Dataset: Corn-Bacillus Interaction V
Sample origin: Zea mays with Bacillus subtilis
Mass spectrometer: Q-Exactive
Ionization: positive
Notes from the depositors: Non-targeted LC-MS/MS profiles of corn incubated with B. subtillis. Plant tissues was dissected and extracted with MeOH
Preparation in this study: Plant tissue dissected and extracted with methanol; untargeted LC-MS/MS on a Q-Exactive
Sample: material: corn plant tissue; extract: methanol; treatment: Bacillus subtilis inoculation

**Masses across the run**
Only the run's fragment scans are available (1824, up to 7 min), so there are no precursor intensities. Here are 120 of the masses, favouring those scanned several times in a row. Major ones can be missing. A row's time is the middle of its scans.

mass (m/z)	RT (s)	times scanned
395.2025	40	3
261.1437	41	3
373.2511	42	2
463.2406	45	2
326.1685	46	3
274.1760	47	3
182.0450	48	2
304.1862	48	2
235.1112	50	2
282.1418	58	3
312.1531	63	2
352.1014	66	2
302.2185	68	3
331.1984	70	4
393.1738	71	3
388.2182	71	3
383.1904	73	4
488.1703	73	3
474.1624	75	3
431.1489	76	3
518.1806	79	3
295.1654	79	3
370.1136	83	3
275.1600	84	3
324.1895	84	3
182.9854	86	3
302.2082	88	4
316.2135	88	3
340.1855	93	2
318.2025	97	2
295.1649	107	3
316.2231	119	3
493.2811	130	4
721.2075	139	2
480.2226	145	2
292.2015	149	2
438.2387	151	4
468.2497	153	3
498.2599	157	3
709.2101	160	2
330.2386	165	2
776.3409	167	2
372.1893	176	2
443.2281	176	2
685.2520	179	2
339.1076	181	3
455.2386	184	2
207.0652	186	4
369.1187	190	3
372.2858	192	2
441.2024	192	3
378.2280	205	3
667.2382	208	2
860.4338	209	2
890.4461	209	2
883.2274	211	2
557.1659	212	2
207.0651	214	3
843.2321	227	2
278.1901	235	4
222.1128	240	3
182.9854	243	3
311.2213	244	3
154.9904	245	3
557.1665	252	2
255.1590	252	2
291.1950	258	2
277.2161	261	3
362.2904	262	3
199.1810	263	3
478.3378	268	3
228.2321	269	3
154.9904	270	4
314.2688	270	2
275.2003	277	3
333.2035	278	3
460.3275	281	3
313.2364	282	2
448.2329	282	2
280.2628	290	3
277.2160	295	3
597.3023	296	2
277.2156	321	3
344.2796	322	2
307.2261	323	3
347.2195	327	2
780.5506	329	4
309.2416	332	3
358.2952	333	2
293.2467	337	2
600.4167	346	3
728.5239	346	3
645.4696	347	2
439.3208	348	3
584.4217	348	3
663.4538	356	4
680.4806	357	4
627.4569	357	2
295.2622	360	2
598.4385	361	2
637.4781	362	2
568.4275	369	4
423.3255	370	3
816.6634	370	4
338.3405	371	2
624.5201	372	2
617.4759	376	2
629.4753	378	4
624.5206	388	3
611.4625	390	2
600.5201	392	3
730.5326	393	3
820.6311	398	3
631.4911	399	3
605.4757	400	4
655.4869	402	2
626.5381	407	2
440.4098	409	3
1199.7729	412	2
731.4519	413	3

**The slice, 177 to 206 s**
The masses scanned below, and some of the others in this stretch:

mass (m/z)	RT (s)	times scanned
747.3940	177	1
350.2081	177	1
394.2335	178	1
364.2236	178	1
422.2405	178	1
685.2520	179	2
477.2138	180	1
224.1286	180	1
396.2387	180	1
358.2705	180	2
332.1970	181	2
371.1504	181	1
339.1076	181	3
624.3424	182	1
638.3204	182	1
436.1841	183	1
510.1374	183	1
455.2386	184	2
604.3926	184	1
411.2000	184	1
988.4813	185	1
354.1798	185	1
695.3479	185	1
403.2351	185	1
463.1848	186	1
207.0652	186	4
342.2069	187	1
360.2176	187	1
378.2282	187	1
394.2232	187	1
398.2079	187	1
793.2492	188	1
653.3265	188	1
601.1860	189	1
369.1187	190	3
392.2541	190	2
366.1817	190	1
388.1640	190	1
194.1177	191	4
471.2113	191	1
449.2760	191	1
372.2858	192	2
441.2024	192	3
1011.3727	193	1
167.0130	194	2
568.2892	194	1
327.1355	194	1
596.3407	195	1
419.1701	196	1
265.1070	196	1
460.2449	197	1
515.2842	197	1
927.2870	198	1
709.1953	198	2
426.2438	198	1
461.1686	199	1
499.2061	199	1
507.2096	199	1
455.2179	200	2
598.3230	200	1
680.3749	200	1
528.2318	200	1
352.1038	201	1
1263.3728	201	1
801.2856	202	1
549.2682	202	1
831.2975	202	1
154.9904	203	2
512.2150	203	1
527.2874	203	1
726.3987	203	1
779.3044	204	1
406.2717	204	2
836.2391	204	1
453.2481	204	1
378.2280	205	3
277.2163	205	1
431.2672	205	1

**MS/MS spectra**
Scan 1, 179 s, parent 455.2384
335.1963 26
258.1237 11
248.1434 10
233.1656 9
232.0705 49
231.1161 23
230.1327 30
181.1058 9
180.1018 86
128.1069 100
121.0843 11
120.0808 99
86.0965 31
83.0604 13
Likely formula C22H34N2O8 ([M+H]+, ion C22H35N2O8+). This scan alone may not settle the call. Confidence 0.72.

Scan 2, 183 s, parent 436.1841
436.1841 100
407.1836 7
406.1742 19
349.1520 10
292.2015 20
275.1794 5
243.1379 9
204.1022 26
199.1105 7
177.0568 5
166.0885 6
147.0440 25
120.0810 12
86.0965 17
Mass differences fit CH2O to 406.1742. Low-mass fragments fit 120.0810 C8H10N+, 86.0965 C5H12N+. Commonly read as 120.0810 (phenylalanine immonium), 86.0965 (leucine or isoleucine immonium), though other structures fit. No confident formula. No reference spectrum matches.

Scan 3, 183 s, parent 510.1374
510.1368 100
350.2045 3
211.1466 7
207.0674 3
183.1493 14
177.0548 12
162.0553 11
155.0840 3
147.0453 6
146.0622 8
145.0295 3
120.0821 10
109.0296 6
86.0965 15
Low-mass fragments fit 86.0965 C5H12N+. Commonly read as 86.0965 (leucine or isoleucine immonium), though other structures fit. No confident formula. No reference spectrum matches.

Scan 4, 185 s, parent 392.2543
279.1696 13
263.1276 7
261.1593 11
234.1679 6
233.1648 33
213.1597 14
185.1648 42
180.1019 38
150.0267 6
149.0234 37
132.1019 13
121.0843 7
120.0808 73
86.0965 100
Likely formula C21H33N3O4 ([M+H]+, ion C21H34N3O4+). Confidence 0.96. Likely class: Polypeptides.
Structure candidates for C21H33N3O4 [M+H]+, most likely first: COC(=O)C(Cc1ccccc1)NC(=O)C(NC(=O)C(N)CC(C)C)C(C)C (in silico) (0.11); none of these (0.89)

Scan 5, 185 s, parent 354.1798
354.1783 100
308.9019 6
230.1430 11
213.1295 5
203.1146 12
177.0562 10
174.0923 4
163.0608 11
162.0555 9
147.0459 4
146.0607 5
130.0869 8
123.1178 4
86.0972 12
Likely formula C18H25N3O3 ([M+Na]+, ion C18H25N3NaO3+). Confidence 0.90. Likely class: Carboxylic acids and derivatives. This ion alone may not settle the call.

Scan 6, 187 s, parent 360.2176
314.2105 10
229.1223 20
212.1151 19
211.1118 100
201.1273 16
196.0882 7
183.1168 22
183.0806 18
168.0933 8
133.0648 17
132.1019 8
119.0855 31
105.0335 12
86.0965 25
Tentative composition C21H30NO4+. Confidence 0.81.

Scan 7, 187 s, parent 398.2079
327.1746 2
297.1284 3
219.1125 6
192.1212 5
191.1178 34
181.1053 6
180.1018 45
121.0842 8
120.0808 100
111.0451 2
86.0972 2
Likely formula C22H27N3O4 ([M+H]+, ion C22H28N3O4+). Confidence 1.00. Likely class: Polypeptides.
Structure candidates for C22H27N3O4 [M+H]+, most likely first: COC(=O)C(Cc1ccccc1)NC(=O)C(Cc1ccccc1)NC(=O)C(C)N (in silico) (0.16); COC(=O)C(Cc1ccccc1)NC(=O)C(C)NC(=O)C(N)Cc1ccccc1 (in silico) (0.05); none of these (0.79)

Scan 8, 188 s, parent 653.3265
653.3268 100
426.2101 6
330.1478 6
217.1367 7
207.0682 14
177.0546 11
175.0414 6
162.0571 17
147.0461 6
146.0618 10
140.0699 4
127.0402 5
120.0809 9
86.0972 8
Low-mass fragments fit 120.0809 C8H10N+, 86.0972 C5H12N+. Commonly read as 120.0809 (phenylalanine immonium), 86.0972 (leucine or isoleucine immonium), though other structures fit. No confident formula. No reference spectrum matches.

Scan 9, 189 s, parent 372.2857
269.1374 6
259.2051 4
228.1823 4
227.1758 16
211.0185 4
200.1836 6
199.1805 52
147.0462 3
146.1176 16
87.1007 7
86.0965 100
Likely formula C19H37N3O4 ([M+H]+, ion C19H38N3O4+). Confidence 0.99.

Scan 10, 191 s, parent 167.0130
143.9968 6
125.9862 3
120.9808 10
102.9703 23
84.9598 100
Likely inorganic or metal-containing ion. Confidence 0.80.

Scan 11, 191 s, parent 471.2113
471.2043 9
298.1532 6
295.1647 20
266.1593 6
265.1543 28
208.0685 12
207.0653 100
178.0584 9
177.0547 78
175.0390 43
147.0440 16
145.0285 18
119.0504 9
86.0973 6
Likely formula C25H30N2O7 ([M+H]+, ion C25H31N2O7+). Confidence 0.98.
Structure candidates for C25H30N2O7 [M+H]+, most likely first: COc1cc(C=CC(=O)NCCCCNC(=O)C=Cc2cc(OC)c(O)c(OC)c2)ccc1O (in silico) (0.16); COc1cc(C=CC(=O)N(CCCCN)C(=O)C=Cc2cc(OC)c(O)c(OC)c2)ccc1O (in silico) (0.03); none of these (0.81)

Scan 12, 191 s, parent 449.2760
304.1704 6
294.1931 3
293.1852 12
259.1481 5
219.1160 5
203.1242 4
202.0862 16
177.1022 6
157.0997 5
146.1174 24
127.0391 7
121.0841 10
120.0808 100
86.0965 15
Tentative composition C23H37N4O5+. Confidence 0.58.

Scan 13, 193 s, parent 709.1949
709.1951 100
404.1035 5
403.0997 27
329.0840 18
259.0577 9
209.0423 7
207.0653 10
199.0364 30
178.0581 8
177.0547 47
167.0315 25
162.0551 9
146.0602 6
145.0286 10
Tentatively COc1cc(C=CC(=O)OC2C(O)C(CO)OC2(COC(C)=O)OC2OC(COC(C)=O)C(O)C(OC(C)=O)C2OC(C)=O)ccc1O or a related isomer (C30H38O18, [M+Na]+). Confidence 0.51. Likely class: Carboxylic acids and derivatives.

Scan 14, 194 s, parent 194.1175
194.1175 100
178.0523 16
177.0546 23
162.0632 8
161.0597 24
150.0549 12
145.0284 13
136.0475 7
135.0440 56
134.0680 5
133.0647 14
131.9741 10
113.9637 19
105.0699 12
Mass differences fit C3H9N to 135.0440. Tentative composition C11H16NO2+.

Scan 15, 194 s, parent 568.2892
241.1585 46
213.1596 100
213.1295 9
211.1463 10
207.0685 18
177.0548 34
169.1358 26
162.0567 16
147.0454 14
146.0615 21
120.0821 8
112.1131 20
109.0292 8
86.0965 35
Tentative composition C27H42N3O10+. Confidence 0.59.

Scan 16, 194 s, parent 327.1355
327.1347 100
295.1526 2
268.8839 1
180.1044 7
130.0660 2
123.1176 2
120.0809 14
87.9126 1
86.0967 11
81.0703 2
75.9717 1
Low-mass fragments fit 130.0660 C9H8N+, 123.1176 C9H15+, 120.0809 C8H10N+, 86.0967 C5H12N+, 81.0703 C6H9+. Commonly read as 120.0809 (phenylalanine immonium), 86.0967 (leucine or isoleucine immonium), though other structures fit. No confident formula. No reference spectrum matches.

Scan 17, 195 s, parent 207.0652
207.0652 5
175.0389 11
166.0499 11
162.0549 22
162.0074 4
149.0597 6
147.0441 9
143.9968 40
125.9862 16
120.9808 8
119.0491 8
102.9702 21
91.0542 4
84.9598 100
Reads as calcium adduct ion (CaC5H15N2O4+). Confidence 0.87.

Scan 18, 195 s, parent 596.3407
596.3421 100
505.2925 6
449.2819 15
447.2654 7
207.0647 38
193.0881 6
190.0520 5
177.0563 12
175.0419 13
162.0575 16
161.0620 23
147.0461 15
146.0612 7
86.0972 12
Low-mass fragments fit 86.0972 C5H12N+. No confident formula. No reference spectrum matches.

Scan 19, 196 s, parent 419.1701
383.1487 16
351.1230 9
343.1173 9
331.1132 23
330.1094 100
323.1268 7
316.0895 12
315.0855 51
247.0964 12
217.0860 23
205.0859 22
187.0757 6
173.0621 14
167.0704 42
Mass differences fit 2 H2O to 383.1487. Likely syringaresinol, COc1cc(C2OCC3C(c4cc(OC)c(O)c(OC)c4)OCC23)cc(OC)c1O or a close isomer (C22H26O8, [M+H]+). Confidence 0.80.
Structure candidates for C22H26O8 [M+H]+, most likely first: syringaresinol, COc1cc(C2OCC3C(c4cc(OC)c(O)c(OC)c4)OCC23)cc(OC)c1O (0.41); none of these (0.59)

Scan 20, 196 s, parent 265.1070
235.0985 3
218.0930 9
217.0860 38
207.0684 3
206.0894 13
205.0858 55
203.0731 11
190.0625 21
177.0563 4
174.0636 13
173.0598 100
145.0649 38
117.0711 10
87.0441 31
The ion is C14H17O5+. Confidence 1.00.

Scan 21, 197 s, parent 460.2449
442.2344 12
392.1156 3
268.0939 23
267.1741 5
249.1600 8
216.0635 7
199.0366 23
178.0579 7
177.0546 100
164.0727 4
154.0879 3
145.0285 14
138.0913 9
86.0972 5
Mass differences fit H2O to 442.2344. Low-mass fragments fit 86.0972 C5H12N+. Ranked ion formulas (unconfirmed): C24H34N3O6+, score 0.46. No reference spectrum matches.

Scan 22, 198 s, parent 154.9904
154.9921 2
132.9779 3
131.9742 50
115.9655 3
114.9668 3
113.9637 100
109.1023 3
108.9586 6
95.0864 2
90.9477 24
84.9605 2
Likely inorganic or metal-containing ion. Confidence 0.80.

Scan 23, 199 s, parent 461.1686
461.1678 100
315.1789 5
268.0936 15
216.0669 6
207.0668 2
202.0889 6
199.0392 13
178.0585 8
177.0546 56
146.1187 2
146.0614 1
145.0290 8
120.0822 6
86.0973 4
Likely formula C24H26N2O6 ([M+Na]+, ion C24H26N2NaO6+). Confidence 0.77. Likely class: Cinnamic acids and derivatives.
Structure candidates for C24H26N2O6 [M+Na]+, most likely first: COc1cc(C=CC(=O)NCC=CCNC(=O)C=Cc2ccc(O)c(OC)c2)ccc1O (in silico) (0.10); COc1cc(C=CC(=O)NC2CCC2NC(=O)C=Cc2ccc(O)c(OC)c2)ccc1O (in silico) (0.05); COc1ccc(C=CC(=O)NC2CC(NC(=O)C=Cc3ccc(OC)c(O)c3)C2)cc1O (0.04); COc1cc(C=CC(=O)N2CCN(C(=O)C=Cc3ccc(O)c(OC)c3)CC2)ccc1O (0.03); none of these (0.78)

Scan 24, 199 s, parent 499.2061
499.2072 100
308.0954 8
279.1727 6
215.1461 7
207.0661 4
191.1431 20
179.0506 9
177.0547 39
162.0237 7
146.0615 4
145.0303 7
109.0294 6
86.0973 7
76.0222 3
Tentative composition C24H32N2NaO8+. This ion alone may not settle the call. Confidence 0.62.

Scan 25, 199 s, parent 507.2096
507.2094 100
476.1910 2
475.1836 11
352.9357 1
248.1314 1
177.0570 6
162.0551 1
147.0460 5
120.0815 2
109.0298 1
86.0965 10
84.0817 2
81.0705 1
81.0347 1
Mass differences fit CH4O to 475.1836. Low-mass fragments fit 120.0815 C8H10N+, 86.0965 C5H12N+, 84.0817 C5H10N+, 81.0705 C6H9+. Commonly read as 86.0965 (leucine or isoleucine immonium), though other structures fit. No confident formula. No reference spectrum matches.

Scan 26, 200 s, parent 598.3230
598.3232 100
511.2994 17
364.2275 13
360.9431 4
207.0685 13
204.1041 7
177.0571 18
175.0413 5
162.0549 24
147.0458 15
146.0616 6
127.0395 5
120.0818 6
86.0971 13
Low-mass fragments fit 127.0395 C6H7O3+, 120.0818 C8H10N+, 86.0971 C5H12N+. Commonly read as 120.0818 (phenylalanine immonium), 86.0971 (leucine or isoleucine immonium), though other structures fit. No confident formula. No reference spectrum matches.

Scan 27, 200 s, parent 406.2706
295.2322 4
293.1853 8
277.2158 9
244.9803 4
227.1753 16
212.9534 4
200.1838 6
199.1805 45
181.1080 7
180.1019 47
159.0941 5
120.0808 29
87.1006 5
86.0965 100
Likely formula C22H35N3O4 ([M+H]+, ion C22H36N3O4+). Confidence 0.96. Likely class: Polypeptides.
Structure candidates for C22H35N3O4 [M+H]+, most likely first: COC(=O)C(Cc1ccccc1)NC(=O)C(CC(C)C)NC(=O)C(N)CC(C)C (in silico) (0.19); none of these (0.81)

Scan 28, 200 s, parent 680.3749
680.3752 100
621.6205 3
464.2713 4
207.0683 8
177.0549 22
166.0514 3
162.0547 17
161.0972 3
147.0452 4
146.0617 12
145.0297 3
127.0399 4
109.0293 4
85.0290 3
Low-mass fragments fit 127.0399 C6H7O3+, 109.0293 C6H5O2+, 85.0290 C4H5O2+. No confident formula. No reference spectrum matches.

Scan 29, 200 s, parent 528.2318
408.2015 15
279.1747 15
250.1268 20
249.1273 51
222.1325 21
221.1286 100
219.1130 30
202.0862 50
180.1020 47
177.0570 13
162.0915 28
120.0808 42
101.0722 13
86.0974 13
Low-mass fragments fit 120.0808 C8H10N+, 86.0974 C5H12N+. Commonly read as 120.0808 (phenylalanine immonium), though other structures fit. No confident formula. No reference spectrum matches.

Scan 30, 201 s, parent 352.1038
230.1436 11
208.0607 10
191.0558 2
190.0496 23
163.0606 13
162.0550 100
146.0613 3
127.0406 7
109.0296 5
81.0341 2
Mass differences fit C6H10O5 to 190.0496. Low-mass fragments fit 109.0296 C6H5O2+. No confident formula. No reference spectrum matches.

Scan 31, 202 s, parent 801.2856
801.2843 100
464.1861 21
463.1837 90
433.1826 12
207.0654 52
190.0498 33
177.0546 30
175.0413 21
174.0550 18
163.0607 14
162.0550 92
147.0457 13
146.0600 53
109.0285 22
Likely formula C40H46N2O14 ([M+Na]+, ion C40H46N2NaO14+). This ion alone may not settle the call. Confidence 0.80.

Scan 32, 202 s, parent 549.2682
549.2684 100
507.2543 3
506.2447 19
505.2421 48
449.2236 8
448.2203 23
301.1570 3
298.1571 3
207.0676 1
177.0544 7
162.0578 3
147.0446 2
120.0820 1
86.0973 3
Likely formula C28H38N4O6 ([M+Na]+, ion C28H38N4NaO6+). Confidence 0.93. Likely class: Polypeptides. This ion alone may not settle the call.

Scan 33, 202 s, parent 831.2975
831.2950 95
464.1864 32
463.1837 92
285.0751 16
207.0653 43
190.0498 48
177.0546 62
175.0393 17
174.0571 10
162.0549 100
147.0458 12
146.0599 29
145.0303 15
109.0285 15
Tentative composition C41H48N2NaO15+. This ion alone may not settle the call. Confidence 0.54.

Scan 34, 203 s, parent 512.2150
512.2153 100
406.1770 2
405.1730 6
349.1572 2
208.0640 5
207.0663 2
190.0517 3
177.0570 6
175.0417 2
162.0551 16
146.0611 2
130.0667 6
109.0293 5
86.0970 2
Low-mass fragments fit 109.0293 C6H5O2+, 86.0970 C5H12N+. No confident formula. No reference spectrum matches.

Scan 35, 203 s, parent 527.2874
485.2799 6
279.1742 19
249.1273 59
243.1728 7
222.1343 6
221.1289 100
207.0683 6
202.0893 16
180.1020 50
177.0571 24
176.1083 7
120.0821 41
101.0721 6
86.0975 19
Comes out with scan 32, and together they fit one molecule, C28H38N4O6, as [M+Na]+ there and [M+H]+ here. So this ion is probably C28H39N4O6+.
Structure candidates for C28H38N4O6 [M+H]+, most likely first: CC(C)CC(NC(=O)C(Cc1ccccc1)NC(=O)C(N)C(C)O)C(=O)NC(Cc1ccccc1)C(=O)O (in silico) (0.09); CCC(C)C(NC(=O)C(Cc1ccccc1)NC(=O)C(N)C(C)O)C(=O)NC(Cc1ccccc1)C(=O)O (in silico) (0.08); none of these (0.83)

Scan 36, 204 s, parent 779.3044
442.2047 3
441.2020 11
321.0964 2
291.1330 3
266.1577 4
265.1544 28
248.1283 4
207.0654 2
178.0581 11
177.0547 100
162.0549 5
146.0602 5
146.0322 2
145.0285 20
Appears at about the same time as scan 31, and the two masses fit one molecule, C40H46N2O14, as [M+Na]+ there and [M+H]+ here. That would make the ion C40H47N2O14+.

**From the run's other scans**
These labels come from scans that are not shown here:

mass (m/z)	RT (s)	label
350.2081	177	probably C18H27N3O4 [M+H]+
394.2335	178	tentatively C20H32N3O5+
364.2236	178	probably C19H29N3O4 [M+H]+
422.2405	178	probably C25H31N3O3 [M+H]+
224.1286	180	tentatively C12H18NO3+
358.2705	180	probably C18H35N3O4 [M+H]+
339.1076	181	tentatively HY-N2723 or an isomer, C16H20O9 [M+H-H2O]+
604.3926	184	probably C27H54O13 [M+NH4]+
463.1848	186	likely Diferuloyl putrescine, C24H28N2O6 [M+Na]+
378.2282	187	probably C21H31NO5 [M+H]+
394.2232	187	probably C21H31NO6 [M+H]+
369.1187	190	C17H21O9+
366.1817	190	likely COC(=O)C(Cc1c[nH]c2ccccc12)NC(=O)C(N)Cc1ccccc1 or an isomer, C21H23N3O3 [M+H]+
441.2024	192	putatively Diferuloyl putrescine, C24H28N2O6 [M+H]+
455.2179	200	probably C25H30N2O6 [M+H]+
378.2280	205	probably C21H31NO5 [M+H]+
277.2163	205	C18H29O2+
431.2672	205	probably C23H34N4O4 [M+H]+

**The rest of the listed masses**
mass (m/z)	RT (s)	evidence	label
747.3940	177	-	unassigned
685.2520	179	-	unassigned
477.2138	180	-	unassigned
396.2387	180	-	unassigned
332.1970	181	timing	probably [M+H]+ of the molecule that gives 354.1798 (C18H25N3O3)
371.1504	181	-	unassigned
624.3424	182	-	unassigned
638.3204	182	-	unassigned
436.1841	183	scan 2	unassigned
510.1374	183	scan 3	unassigned
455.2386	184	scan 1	probably C22H34N2O8 [M+H]+
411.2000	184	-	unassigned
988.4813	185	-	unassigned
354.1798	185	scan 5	probably C18H25N3O3 [M+Na]+
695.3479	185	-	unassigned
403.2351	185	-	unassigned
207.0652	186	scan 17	probably a calcium adduct ion
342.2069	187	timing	probably [M+H-2H2O]+ of the molecule that gives 378.2282 (C21H31NO5)
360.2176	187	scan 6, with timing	probably [M+H-H2O]+ of the molecule that gives 378.2282 (C21H31NO5)
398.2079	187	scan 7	probably C22H27N3O4 [M+H]+
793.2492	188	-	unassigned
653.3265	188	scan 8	unassigned
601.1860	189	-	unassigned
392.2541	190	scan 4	probably C21H33N3O4 [M+H]+
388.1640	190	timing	probably [M+Na]+ of the molecule that gives 366.1817 (C21H23N3O3)
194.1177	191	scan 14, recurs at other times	tentatively C11H16NO2+ (perhaps background, or a peak's tail)
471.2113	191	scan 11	probably C25H30N2O7 [M+H]+
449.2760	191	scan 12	tentatively C23H37N4O5+
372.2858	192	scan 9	probably C19H37N3O4 [M+H]+
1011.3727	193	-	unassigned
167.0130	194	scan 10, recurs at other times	probably an inorganic or metal-containing ion (perhaps background, or a peak's tail)
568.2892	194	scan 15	tentatively C27H42N3O10+
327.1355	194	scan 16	unassigned
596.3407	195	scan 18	unassigned
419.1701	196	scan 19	likely syringaresinol or an isomer, C22H26O8 [M+H]+
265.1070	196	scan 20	C14H17O5+
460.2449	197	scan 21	unassigned
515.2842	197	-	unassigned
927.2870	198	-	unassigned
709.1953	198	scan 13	tentatively COc1cc(C=CC(=O)OC2C(O)C(CO)OC2(COC(C)=O)OC2OC(COC(C)=O)C(O)C(OC(C)=O)C2OC(C)=O)ccc1O or an isomer, C30H38O18 [M+Na]+
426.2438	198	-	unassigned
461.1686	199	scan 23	probably C24H26N2O6 [M+Na]+
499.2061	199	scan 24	tentatively C24H32N2NaO8+
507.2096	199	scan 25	unassigned
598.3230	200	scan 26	unassigned
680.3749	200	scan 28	unassigned
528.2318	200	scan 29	unassigned
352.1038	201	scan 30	unassigned
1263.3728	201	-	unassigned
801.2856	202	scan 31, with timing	probably [M+Na]+ of the molecule that gives 779.3044 (C40H46N2O14)
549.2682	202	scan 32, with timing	probably [M+Na]+ of the molecule that gives 527.2874 (C28H38N4O6)
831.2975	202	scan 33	tentatively C41H48N2NaO15+
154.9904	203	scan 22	probably an inorganic or metal-containing ion
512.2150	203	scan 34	unassigned
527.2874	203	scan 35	probably C28H38N4O6 [M+H]+
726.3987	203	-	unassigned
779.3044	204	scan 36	probably C40H46N2O14 [M+H]+
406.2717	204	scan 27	probably C22H35N3O4 [M+H]+
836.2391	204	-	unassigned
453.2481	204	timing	probably [M+Na]+ of the molecule that gives 431.2672 (C23H34N4O4)

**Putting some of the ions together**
- At 185 s, 2 masses probably come from one molecule, C18H25N3O3: 354.1798 [M+Na]+ and 332.1970 [M+H]+.
- At 187 s, 3 masses probably come from one molecule, C21H31NO5: 378.2282 [M+H]+, 360.2176 [M+H-H2O]+ and 342.2069 [M+H-2H2O]+.
- At 190 s, 2 masses probably come from one molecule, likely COC(=O)C(Cc1c[nH]c2ccccc12)NC(=O)C(N)Cc1ccccc1 or an isomer (C21H23N3O3): 366.1817 [M+H]+ and 388.1640 [M+Na]+.
- At 203 s, 2 masses probably come from one molecule, C28H38N4O6: 527.2874 [M+H]+ and 549.2682 [M+Na]+.
- At 204 s, 2 masses probably come from one molecule, C40H46N2O14: 779.3044 [M+H]+ and 801.2856 [M+Na]+.
- At 205 s, 2 masses probably come from one molecule, C23H34N4O4: 431.2672 [M+H]+ and 453.2481 [M+Na]+.